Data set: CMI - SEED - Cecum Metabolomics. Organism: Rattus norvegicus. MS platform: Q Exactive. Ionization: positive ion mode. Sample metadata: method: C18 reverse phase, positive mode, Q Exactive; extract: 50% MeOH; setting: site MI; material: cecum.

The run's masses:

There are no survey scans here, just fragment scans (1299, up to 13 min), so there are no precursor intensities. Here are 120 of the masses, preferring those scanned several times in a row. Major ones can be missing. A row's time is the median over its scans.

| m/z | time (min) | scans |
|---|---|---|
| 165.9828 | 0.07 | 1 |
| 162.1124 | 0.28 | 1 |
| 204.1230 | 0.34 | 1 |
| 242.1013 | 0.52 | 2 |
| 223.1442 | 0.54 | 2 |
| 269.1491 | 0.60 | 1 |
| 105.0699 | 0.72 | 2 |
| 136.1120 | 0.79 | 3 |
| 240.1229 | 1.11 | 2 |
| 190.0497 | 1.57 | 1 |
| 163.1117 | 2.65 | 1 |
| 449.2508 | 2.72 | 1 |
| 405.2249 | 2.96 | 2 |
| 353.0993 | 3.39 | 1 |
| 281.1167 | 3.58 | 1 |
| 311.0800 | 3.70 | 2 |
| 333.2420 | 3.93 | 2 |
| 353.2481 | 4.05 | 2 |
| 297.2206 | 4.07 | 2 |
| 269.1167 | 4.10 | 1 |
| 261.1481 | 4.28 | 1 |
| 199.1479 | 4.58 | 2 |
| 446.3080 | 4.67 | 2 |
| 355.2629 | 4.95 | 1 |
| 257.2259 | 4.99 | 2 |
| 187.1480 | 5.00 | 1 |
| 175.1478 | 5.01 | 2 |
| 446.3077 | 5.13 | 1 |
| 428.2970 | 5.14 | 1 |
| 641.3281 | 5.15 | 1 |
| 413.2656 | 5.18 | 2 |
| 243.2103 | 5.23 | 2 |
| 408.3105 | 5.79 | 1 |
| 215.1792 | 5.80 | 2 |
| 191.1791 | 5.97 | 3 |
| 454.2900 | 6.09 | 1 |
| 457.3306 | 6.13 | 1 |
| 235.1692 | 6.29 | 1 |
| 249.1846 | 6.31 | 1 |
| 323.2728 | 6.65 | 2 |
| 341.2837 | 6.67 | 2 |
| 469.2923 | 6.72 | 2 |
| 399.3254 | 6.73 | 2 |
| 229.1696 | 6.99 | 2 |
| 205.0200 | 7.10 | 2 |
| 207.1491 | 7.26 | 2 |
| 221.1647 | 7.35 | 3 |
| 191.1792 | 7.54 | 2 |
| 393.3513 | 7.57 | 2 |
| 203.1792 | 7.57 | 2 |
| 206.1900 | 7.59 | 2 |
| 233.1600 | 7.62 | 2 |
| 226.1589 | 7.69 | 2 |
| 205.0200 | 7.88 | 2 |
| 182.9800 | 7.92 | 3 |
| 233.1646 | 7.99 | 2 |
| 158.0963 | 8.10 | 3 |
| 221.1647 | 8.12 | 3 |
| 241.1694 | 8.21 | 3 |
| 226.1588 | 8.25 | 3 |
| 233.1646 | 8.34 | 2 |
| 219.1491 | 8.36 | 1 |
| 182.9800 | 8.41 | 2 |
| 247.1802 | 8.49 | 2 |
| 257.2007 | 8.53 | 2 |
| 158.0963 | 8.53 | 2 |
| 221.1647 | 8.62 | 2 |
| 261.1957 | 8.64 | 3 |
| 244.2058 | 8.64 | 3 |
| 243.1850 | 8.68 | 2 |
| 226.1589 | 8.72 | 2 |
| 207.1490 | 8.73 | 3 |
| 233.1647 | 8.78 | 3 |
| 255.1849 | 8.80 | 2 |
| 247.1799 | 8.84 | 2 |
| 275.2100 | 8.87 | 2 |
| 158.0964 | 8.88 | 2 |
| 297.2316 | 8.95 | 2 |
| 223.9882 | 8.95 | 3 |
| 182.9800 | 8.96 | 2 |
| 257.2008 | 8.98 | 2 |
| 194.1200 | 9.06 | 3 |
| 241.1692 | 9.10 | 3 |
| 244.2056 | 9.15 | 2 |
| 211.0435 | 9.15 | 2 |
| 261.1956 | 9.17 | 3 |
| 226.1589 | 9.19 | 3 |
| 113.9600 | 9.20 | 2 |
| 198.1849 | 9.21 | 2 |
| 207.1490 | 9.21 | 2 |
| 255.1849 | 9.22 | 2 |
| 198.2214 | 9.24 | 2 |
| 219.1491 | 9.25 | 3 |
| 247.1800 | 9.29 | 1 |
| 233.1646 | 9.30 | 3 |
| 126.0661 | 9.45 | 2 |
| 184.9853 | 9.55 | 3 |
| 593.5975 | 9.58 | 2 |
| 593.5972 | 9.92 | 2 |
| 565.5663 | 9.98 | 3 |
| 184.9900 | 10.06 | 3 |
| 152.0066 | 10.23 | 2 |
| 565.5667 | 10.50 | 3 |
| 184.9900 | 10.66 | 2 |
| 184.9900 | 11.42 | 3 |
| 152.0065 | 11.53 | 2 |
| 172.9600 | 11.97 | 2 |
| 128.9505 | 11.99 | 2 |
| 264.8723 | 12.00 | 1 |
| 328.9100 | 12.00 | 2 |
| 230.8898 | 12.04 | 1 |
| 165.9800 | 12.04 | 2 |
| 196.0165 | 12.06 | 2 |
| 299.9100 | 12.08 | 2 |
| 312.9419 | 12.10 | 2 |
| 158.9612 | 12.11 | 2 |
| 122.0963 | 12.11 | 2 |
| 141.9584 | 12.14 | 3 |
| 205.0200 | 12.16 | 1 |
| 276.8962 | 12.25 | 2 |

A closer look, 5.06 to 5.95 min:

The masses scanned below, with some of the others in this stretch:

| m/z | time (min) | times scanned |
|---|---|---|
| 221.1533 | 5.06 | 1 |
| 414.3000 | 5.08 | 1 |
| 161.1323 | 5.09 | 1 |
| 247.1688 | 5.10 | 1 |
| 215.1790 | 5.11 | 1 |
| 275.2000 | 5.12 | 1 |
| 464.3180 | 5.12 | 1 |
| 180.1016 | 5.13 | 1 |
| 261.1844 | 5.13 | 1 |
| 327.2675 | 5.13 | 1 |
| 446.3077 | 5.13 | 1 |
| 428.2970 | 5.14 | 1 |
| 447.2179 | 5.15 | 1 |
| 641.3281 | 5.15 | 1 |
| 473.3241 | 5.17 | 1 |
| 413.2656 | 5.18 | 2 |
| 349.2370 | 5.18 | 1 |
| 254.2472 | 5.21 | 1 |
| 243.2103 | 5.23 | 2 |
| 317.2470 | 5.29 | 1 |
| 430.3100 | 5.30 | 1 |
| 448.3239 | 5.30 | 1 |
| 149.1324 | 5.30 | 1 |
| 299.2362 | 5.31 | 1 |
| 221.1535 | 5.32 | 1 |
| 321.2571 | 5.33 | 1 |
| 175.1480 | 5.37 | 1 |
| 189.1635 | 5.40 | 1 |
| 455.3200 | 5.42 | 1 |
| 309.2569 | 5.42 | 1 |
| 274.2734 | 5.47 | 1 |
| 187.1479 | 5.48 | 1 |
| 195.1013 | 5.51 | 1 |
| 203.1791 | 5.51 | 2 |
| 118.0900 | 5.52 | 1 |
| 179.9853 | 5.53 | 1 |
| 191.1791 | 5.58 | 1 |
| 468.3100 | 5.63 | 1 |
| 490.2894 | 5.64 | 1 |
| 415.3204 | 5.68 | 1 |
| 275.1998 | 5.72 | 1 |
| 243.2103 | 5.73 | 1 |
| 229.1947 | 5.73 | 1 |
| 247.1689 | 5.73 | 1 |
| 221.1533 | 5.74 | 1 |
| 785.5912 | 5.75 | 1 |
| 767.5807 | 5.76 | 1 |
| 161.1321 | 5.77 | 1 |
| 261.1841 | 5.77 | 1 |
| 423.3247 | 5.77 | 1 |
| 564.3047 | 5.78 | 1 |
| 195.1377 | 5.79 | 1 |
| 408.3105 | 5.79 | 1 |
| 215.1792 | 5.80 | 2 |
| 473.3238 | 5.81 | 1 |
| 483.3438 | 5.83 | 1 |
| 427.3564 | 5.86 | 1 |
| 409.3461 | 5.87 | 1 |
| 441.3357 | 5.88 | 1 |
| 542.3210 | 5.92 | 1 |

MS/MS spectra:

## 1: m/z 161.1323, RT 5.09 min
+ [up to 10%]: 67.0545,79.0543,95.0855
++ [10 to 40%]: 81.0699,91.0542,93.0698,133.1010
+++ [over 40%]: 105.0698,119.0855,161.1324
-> Composition C12H17+; not identified further.
Fragment ions:
- 67.0545 = C5H7+
- 79.0543 = C6H7+
- 81.0699 = C6H9+
- 91.0542 = C7H7+
- 93.0698 = C7H9+
- 95.0855 = C7H11+
- 105.0698 = C8H9+
- 119.0855 = C9H11+
- 133.1010 = C10H13+
- 161.1324 = C12H17+ (precursor)

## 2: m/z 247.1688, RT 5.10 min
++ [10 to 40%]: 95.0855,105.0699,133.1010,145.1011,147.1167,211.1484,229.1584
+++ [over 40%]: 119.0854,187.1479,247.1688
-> Composition C16H23O2+; not identified further.
Fragment ions:
- 95.0855 = C7H11+
- 105.0699 = C8H9+
- 119.0854 = C9H11+
- 133.1010 = C10H13+
- 145.1011 = C11H13+
- 147.1167 = C11H15+
- 187.1479 = C14H19+
- 211.1484 = C16H19+
- 229.1584 = C16H21O+
- 247.1688 = C16H23O2+ (precursor)

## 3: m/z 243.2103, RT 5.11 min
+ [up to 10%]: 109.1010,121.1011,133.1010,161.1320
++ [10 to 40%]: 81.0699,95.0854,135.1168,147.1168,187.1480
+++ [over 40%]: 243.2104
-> Composition C18H27+; not identified further.
Fragment ions:
- 81.0699 = C6H9+
- 95.0854 = C7H11+
- 109.1010 = C8H13+
- 121.1011 = C9H13+
- 133.1010 = C10H13+
- 135.1168 = C10H15+
- 147.1168 = C11H15+
- 161.1320 = C12H17+
- 187.1480 = C14H19+
- 243.2104 = C18H27+ (precursor)

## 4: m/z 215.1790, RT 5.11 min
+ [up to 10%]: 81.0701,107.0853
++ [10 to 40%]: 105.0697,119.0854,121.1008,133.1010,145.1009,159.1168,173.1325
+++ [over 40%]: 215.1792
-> Composition C16H23+; not identified further.
Fragment ions:
- 81.0701 = C6H9+
- 105.0697 = C8H9+
- 107.0853 = C8H11+
- 119.0854 = C9H11+
- 121.1008 = C9H13+
- 133.1010 = C10H13+
- 145.1009 = C11H13+
- 159.1168 = C12H15+
- 173.1325 = C13H17+
- 215.1792 = C16H23+ (precursor)

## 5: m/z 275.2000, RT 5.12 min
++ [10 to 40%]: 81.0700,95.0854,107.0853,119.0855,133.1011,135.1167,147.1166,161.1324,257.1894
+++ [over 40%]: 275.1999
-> Level 4: C18H27O2+.
Fragment ions:
- 81.0700 = C6H9+
- 95.0854 = C7H11+
- 107.0853 = C8H11+
- 119.0855 = C9H11+
- 133.1011 = C10H13+
- 135.1167 = C10H15+
- 147.1166 = C11H15+
- 161.1324 = C12H17+
- 257.1894 = C18H25O+
- 275.1999 = C18H27O2+ (precursor)

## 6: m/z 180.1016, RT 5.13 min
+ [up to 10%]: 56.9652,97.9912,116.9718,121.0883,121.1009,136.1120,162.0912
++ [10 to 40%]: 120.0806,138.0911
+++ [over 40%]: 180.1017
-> Composition C10H14NO2+; not identified further.
Fragment ions:
- 120.0806 = C8H10N+
- 121.0883 = C8H11N+•
- 121.1009 = C9H13+
- 136.1120 = C9H14N+
- 138.0911 = C8H12NO+
- 162.0912 = C10H12NO+
- 180.1017 = C10H14NO2+ (precursor)

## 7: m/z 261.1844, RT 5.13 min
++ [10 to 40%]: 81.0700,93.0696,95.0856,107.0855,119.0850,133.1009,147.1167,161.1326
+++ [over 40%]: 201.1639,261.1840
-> Composition C17H25O2+; not identified further.
Fragment ions:
- 81.0700 = C6H9+
- 93.0696 = C7H9+
- 95.0856 = C7H11+
- 107.0855 = C8H11+
- 119.0850 = C9H11+
- 133.1009 = C10H13+
- 147.1167 = C11H15+
- 161.1326 = C12H17+
- 201.1639 = C15H21+
- 261.1840 = C17H25O2+ (precursor)

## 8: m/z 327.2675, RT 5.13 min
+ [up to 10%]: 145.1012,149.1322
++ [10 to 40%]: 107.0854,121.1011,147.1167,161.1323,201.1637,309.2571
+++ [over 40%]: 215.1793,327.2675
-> Composition C23H35O+; not identified further. Class: Steroids and steroid derivatives.
Candidates for C23H34O [M+H]+, with the chance of each:
- C=C1C=CCC23CCC4C(CCC5CC(O)CCC54C)C2CCC13, p=0.07
- C#CC(C)C1CCC2C3CC=C4CC(O)CCC4(C)C3CCC12C, p=0.06
- CC1CC(O)CC2CCC3=C4CCC5CCCCC5C4=CCC3C12, p=0.03
- something else, p=0.84
Fragment ions:
- 107.0854 = C8H11+
- 121.1011 = C9H13+
- 145.1012 = C11H13+
- 147.1167 = C11H15+
- 149.1322 = C11H17+
- 161.1323 = C12H17+
- 201.1637 = C15H21+
- 215.1793 = C16H23+
- 309.2571 = C23H33+
- 327.2675 = C23H35O+ (precursor)

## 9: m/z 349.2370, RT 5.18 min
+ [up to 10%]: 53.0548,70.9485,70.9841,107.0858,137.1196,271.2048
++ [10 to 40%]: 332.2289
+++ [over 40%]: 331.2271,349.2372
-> Composition C21H33O4+; not identified further. This scan alone may not settle the call.
Fragment ions:
- 107.0858 = C8H11+
- 271.2048 = C19H27O+
- 331.2271 = C21H31O3+
- 349.2372 = C21H33O4+ (precursor)

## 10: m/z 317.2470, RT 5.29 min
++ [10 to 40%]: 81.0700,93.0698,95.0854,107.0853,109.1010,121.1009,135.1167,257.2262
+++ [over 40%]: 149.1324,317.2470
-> Composition C21H33O2+; not identified further.
Fragment ions:
- 81.0700 = C6H9+
- 93.0698 = C7H9+
- 95.0854 = C7H11+
- 107.0853 = C8H11+
- 109.1010 = C8H13+
- 121.1009 = C9H13+
- 135.1167 = C10H15+
- 149.1324 = C11H17+
- 257.2262 = C19H29+
- 317.2470 = C21H33O2+ (precursor)

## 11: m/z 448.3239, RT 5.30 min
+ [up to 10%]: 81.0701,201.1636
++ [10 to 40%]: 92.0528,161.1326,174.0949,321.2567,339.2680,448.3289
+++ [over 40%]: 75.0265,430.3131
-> Level 3: related to the [M+H-H2O]+ ion of Met-CDCA, CSCCC(NC(=O)CCC(C)C1CCC2C3C(O)CC4CC(O)CCC4(C)C3CCC12C)C(=O)O, with -C2H2O2 (-58.0055 Da). That gives C27H46NO2S+. Treat the relationship as a lead only.
Fragment ions:
- 75.0265 = C3H7S+
- 81.0701 = C6H9+
- 92.0528 = C3H10NS+
- 161.1326 = C12H17+
- 174.0949 = C8H16NOS+
- 201.1636 = C15H21+
- 321.2567 = C24H33+
- 339.2680 = C24H35O+
- 430.3131 = C27H44NOS+
- 448.3289 = C27H46NO2S+ (precursor)

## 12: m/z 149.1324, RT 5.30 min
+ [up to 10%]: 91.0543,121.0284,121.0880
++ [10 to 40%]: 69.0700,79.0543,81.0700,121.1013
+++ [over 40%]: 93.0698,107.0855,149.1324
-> Composition C11H17+; not identified further.
Fragment ions:
- 69.0700 = C5H9+
- 79.0543 = C6H7+
- 81.0700 = C6H9+
- 91.0543 = C7H7+
- 93.0698 = C7H9+
- 107.0855 = C8H11+
- 121.1013 = C9H13+
- 149.1324 = C11H17+ (precursor)

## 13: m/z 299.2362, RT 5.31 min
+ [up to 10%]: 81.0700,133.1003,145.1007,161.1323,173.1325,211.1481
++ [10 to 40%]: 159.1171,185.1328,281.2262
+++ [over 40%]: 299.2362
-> Composition C21H31O+; not identified further.
Candidates, with the chance of each:
- pregnenolone, CC(=O)C1CCC2C3CC=C4CC(O)CCC4(C)C3CCC12C as [M+H-H2O]+, p=0.35
- C=CC1CCC2(C)C(=CCC3C4CCC(=O)C4(C)CCC32)C1 as [M+H]+, p=0.11
- C=C=C1CCC2C3CCC4CC(=O)CCC4(C)C3CCC12C as [M+H]+, p=0.10
- CC1=CCC2=C3CCC4CC(=O)CCC4(C)C3CCC2(C)C1 as [M+H]+, p=0.09
- CC(=O)C1CCC2C3C=CC4=CCCCC4(C)C3CCC12C as [M+H]+, p=0.07
- something else, p=0.28
Fragment ions:
- 81.0700 = C6H9+
- 133.1003 = C10H13+
- 145.1007 = C11H13+
- 159.1171 = C12H15+
- 161.1323 = C12H17+
- 173.1325 = C13H17+
- 185.1328 = C14H17+
- 211.1481 = C16H19+
- 281.2262 = C21H29+
- 299.2362 = C21H31O+ (precursor)

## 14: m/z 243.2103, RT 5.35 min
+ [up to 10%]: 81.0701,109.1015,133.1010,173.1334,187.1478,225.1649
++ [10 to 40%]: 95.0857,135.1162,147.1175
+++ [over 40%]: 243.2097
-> Composition C18H27+; not identified further.
Fragment ions:
- 81.0701 = C6H9+
- 95.0857 = C7H11+
- 109.1015 = C8H13+
- 133.1010 = C10H13+
- 135.1162 = C10H15+
- 147.1175 = C11H15+
- 187.1478 = C14H19+
- 243.2097 = C18H27+ (precursor)

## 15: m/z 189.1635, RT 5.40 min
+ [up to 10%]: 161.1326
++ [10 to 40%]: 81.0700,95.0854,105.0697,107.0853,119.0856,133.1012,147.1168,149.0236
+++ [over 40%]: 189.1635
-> Composition C14H21+; not identified further.
Fragment ions:
- 81.0700 = C6H9+
- 95.0854 = C7H11+
- 105.0697 = C8H9+
- 107.0853 = C8H11+
- 119.0856 = C9H11+
- 133.1012 = C10H13+
- 147.1168 = C11H15+
- 161.1326 = C12H17+
- 189.1635 = C14H21+ (precursor)

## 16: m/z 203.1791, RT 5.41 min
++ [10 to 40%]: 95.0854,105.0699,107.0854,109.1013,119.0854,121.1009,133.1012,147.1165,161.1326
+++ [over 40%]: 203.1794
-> Composition C15H23+; not identified further.
Fragment ions:
- 95.0854 = C7H11+
- 105.0699 = C8H9+
- 107.0854 = C8H11+
- 109.1013 = C8H13+
- 119.0854 = C9H11+
- 121.1009 = C9H13+
- 133.1012 = C10H13+
- 147.1165 = C11H15+
- 161.1326 = C12H17+
- 203.1794 = C15H23+ (precursor)

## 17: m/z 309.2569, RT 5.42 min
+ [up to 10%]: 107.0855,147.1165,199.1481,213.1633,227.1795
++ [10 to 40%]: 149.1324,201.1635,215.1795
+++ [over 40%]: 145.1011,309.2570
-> Composition C23H33+; not identified further. Possibly formed in the source.
Fragment ions:
- 107.0855 = C8H11+
- 145.1011 = C11H13+
- 147.1165 = C11H15+
- 149.1324 = C11H17+
- 199.1481 = C15H19+
- 201.1635 = C15H21+
- 213.1633 = C16H21+
- 215.1795 = C16H23+
- 227.1795 = C17H23+
- 309.2570 = C23H33+ (precursor)

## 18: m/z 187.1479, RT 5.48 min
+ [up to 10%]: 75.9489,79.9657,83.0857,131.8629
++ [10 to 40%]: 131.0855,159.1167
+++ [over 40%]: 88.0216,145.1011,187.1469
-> Composition C14H19+; not identified further.

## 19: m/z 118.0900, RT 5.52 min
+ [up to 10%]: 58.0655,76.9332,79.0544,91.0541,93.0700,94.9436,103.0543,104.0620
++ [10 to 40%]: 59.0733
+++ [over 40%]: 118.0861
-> No annotation.

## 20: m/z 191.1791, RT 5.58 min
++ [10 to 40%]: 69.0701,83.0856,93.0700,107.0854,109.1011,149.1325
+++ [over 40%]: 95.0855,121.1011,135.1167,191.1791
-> Composition C14H23+; not identified further.
Fragment ions:
- 69.0701 = C5H9+
- 83.0856 = C6H11+
- 93.0700 = C7H9+
- 95.0855 = C7H11+
- 107.0854 = C8H11+
- 109.1011 = C8H13+
- 121.1011 = C9H13+
- 135.1167 = C10H15+
- 149.1325 = C11H17+
- 191.1791 = C14H23+ (precursor)

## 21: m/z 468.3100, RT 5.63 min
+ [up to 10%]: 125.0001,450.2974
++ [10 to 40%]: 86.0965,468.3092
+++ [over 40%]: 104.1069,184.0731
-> Lipid LPC 14:0 (C22H47NO7P, [M]+), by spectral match.
Fragment ions:
- 86.0965 = C5H12N+
- 104.1069 = C5H14NO+
- 125.0001 = C2H6O4P+
- 184.0731 = C5H15NO4P+
- 450.2974 = C22H45NO6P+
- 468.3092 = C22H47NO7P+ (precursor)

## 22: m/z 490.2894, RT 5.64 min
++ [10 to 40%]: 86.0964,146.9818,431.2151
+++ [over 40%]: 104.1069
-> LPC 14:0, C22H46NO7P, [M+Na]+ (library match).
Fragment ions:
- 86.0964 = C5H12N+
- 104.1069 = C5H14NO+
- 146.9818 = C2H5NaO4P+
- 431.2151 = C19H37NaO7P+

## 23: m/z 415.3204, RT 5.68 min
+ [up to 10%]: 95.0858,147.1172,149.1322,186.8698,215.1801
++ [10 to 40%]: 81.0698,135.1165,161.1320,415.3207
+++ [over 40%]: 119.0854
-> Composition C27H43O3+; not identified further.
Fragment ions:
- 81.0698 = C6H9+
- 95.0858 = C7H11+
- 119.0854 = C9H11+
- 135.1165 = C10H15+
- 147.1172 = C11H15+
- 149.1322 = C11H17+
- 161.1320 = C12H17+
- 215.1801 = C16H23+
- 415.3207 = C27H43O3+ (precursor)

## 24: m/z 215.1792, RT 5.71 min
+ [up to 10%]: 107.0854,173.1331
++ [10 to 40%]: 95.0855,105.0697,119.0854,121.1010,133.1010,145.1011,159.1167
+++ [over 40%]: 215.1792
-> Composition C16H23+; not identified further.
Fragment ions:
- 95.0855 = C7H11+
- 105.0697 = C8H9+
- 107.0854 = C8H11+
- 119.0854 = C9H11+
- 121.1010 = C9H13+
- 133.1010 = C10H13+
- 145.1011 = C11H13+
- 159.1167 = C12H15+
- 173.1331 = C13H17+
- 215.1792 = C16H23+ (precursor)

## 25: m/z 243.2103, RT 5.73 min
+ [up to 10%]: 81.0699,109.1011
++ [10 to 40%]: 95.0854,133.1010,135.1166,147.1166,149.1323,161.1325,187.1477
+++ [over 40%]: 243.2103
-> Composition C18H27+; not identified further.
Fragment ions:
- 81.0699 = C6H9+
- 95.0854 = C7H11+
- 109.1011 = C8H13+
- 133.1010 = C10H13+
- 135.1166 = C10H15+
- 147.1166 = C11H15+
- 149.1323 = C11H17+
- 161.1325 = C12H17+
- 187.1477 = C14H19+
- 243.2103 = C18H27+ (precursor)

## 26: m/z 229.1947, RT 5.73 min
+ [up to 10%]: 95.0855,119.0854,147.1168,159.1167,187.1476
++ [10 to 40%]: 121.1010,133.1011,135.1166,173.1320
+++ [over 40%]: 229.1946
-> Composition C17H25+; not identified further.
Fragment ions:
- 95.0855 = C7H11+
- 119.0854 = C9H11+
- 121.1010 = C9H13+
- 133.1011 = C10H13+
- 135.1166 = C10H15+
- 147.1168 = C11H15+
- 159.1167 = C12H15+
- 173.1320 = C13H17+
- 187.1476 = C14H19+
- 229.1946 = C17H25+ (precursor)

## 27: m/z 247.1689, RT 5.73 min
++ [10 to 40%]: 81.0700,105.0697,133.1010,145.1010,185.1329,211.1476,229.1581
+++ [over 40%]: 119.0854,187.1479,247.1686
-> Composition C16H23O2+; not identified further. Possibly formed in the source.
Fragment ions:
- 81.0700 = C6H9+
- 105.0697 = C8H9+
- 119.0854 = C9H11+
- 133.1010 = C10H13+
- 145.1010 = C11H13+
- 185.1329 = C14H17+
- 187.1479 = C14H19+
- 211.1476 = C16H19+
- 229.1581 = C16H21O+
- 247.1686 = C16H23O2+ (precursor)

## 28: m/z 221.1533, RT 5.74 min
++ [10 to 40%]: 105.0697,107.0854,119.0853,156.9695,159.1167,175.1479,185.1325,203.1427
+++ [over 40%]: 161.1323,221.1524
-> Composition C14H21O2+; not identified further.
Fragment ions:
- 105.0697 = C8H9+
- 107.0854 = C8H11+
- 119.0853 = C9H11+
- 159.1167 = C12H15+
- 161.1323 = C12H17+
- 175.1479 = C13H19+
- 185.1325 = C14H17+
- 203.1427 = C14H19O+
- 221.1524 = C14H21O2+ (precursor)

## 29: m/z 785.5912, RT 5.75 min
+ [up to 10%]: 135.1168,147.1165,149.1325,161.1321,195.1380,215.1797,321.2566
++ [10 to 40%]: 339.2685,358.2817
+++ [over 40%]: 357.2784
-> Composition C48H81O8+; not identified further. Class: Steroids and steroid derivatives.
Fragment ions:
- 135.1168 = C10H15+
- 147.1165 = C11H15+
- 149.1325 = C11H17+
- 161.1321 = C12H17+
- 195.1380 = C12H19O2+
- 215.1797 = C16H23+
- 321.2566 = C24H33+
- 339.2685 = C24H35O+
- 357.2784 = C24H37O2+

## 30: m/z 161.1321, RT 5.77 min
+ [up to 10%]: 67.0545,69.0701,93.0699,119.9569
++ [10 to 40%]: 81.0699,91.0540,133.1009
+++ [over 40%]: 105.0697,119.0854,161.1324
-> Composition C12H17+; not identified further.
Fragment ions:
- 67.0545 = C5H7+
- 69.0701 = C5H9+
- 81.0699 = C6H9+
- 91.0540 = C7H7+
- 93.0699 = C7H9+
- 105.0697 = C8H9+
- 119.0854 = C9H11+
- 133.1009 = C10H13+
- 161.1324 = C12H17+ (precursor)

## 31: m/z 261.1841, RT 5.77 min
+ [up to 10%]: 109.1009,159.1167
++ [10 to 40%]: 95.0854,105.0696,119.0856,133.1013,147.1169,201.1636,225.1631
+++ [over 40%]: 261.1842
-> Composition C17H25O2+; not identified further. Possibly formed in the source.
Fragment ions:
- 95.0854 = C7H11+
- 105.0696 = C8H9+
- 109.1009 = C8H13+
- 119.0856 = C9H11+
- 133.1013 = C10H13+
- 147.1169 = C11H15+
- 159.1167 = C12H15+
- 201.1636 = C15H21+
- 225.1631 = C17H21+
- 261.1842 = C17H25O2+ (precursor)

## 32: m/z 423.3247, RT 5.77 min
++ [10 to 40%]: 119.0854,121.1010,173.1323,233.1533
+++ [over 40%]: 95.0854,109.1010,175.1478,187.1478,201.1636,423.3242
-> Composition C29H43O2+; not identified further.
Fragment ions:
- 95.0854 = C7H11+
- 109.1010 = C8H13+
- 119.0854 = C9H11+
- 121.1010 = C9H13+
- 173.1323 = C13H17+
- 175.1478 = C13H19+
- 187.1478 = C14H19+
- 201.1636 = C15H21+
- 233.1533 = C15H21O2+
- 423.3242 = C29H43O2+ (precursor)

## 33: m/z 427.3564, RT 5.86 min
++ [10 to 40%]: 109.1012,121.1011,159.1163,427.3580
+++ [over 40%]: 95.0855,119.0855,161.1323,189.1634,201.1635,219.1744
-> Composition C29H47O2+; not identified further.
Fragment ions:
- 95.0855 = C7H11+
- 109.1012 = C8H13+
- 119.0855 = C9H11+
- 121.1011 = C9H13+
- 159.1163 = C12H15+
- 161.1323 = C12H17+
- 189.1634 = C14H21+
- 201.1635 = C15H21+
- 219.1744 = C15H23O+
- 427.3580 = C29H47O2+ (precursor)

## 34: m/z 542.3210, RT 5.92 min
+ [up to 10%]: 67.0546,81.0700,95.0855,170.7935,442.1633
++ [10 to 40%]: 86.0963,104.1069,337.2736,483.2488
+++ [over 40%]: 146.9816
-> C26H50NNaO7P+; most likely C26H50NO7P as [M+Na]+. No structure assigned.
Fragment ions:
- 67.0546 = C5H7+
- 81.0700 = C6H9+
- 86.0963 = C5H12N+
- 95.0855 = C7H11+
- 104.1069 = C5H14NO+
- 146.9816 = C2H5NaO4P+
- 337.2736 = C21H37O3+
- 483.2488 = C23H41NaO7P+

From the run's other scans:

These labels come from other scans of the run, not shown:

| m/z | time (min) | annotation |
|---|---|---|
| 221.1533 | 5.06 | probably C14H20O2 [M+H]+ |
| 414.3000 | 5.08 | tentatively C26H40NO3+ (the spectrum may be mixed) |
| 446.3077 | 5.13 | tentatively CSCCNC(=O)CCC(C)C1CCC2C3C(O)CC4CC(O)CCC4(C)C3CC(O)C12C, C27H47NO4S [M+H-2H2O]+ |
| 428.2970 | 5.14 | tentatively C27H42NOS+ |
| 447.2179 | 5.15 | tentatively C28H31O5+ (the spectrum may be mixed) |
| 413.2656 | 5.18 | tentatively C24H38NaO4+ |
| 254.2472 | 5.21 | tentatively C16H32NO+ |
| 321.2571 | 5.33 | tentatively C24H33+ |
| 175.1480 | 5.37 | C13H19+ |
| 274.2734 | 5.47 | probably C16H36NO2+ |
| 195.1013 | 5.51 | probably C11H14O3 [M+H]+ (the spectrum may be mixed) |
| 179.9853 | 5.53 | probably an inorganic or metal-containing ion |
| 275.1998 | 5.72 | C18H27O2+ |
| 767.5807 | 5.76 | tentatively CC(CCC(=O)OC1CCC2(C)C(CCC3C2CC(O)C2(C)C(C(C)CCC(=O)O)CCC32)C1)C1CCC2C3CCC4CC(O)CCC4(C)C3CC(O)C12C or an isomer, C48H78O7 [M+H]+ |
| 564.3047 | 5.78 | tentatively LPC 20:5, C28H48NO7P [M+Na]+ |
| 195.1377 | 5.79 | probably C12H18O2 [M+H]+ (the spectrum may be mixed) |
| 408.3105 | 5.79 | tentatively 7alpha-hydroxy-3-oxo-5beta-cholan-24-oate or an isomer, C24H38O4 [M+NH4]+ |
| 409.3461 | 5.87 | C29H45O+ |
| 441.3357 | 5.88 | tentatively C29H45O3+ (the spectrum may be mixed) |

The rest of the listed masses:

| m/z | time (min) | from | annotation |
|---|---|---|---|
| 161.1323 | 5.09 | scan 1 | C12H17+ |
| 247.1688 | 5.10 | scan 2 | C16H23O2+ |
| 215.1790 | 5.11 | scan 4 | C16H23+ |
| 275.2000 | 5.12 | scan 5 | C18H27O2+ |
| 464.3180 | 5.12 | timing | probably [M+H-H2O]+ of the molecule that gives 446.3077 (C27H47NO4S) |
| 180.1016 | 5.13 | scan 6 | C10H14NO2+ |
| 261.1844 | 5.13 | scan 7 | C17H25O2+ |
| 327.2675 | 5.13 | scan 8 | C23H35O+ |
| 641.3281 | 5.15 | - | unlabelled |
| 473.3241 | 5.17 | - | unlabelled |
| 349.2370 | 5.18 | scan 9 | probably C21H33O4+ |
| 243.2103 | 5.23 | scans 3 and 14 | C18H27+ |
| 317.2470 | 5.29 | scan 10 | C21H33O2+ |
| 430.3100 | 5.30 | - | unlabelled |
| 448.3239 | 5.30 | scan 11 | C27H46NO2S+ |
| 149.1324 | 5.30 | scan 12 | C11H17+ |
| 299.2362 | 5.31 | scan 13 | C21H31O+ |
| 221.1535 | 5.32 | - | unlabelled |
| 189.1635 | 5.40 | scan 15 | C14H21+ |
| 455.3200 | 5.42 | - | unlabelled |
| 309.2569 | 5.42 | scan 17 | probably C23H33+ |
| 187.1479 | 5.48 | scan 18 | probably C14H19+ |
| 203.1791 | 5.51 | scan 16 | C15H23+ |
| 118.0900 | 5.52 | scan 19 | unlabelled |
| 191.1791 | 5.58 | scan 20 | C14H23+ |
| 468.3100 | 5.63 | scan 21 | putatively LPC 14:0, C22H47NO7P [M]+ |
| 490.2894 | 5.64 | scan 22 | putatively LPC 14:0, C22H46NO7P [M+Na]+ |
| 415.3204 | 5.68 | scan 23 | C27H43O3+ |
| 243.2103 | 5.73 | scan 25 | C18H27+ |
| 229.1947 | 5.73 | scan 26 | C17H25+ |
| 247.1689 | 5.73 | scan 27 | C16H23O2+ |
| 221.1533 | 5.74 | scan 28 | C14H21O2+ |
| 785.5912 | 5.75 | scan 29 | C48H81O8+ |
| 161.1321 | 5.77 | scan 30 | C12H17+ |
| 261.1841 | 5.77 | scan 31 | C17H25O2+ |
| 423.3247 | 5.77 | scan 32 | C29H43O2+ |
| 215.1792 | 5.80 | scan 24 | C16H23+ |
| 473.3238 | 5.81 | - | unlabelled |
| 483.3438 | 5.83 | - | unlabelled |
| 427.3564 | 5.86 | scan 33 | C29H47O2+ |
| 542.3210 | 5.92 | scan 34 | probably C26H50NO7P [M+Na]+ |

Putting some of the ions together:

- At 5.13 min, 2 masses probably come from one molecule, tentatively CSCCNC(=O)CCC(C)C1CCC2C3C(O)CC4CC(O)CCC4(C)C3CC(O)C12C (C27H47NO4S): 446.3077 [M+H-2H2O]+ and 464.3180 [M+H-H2O]+.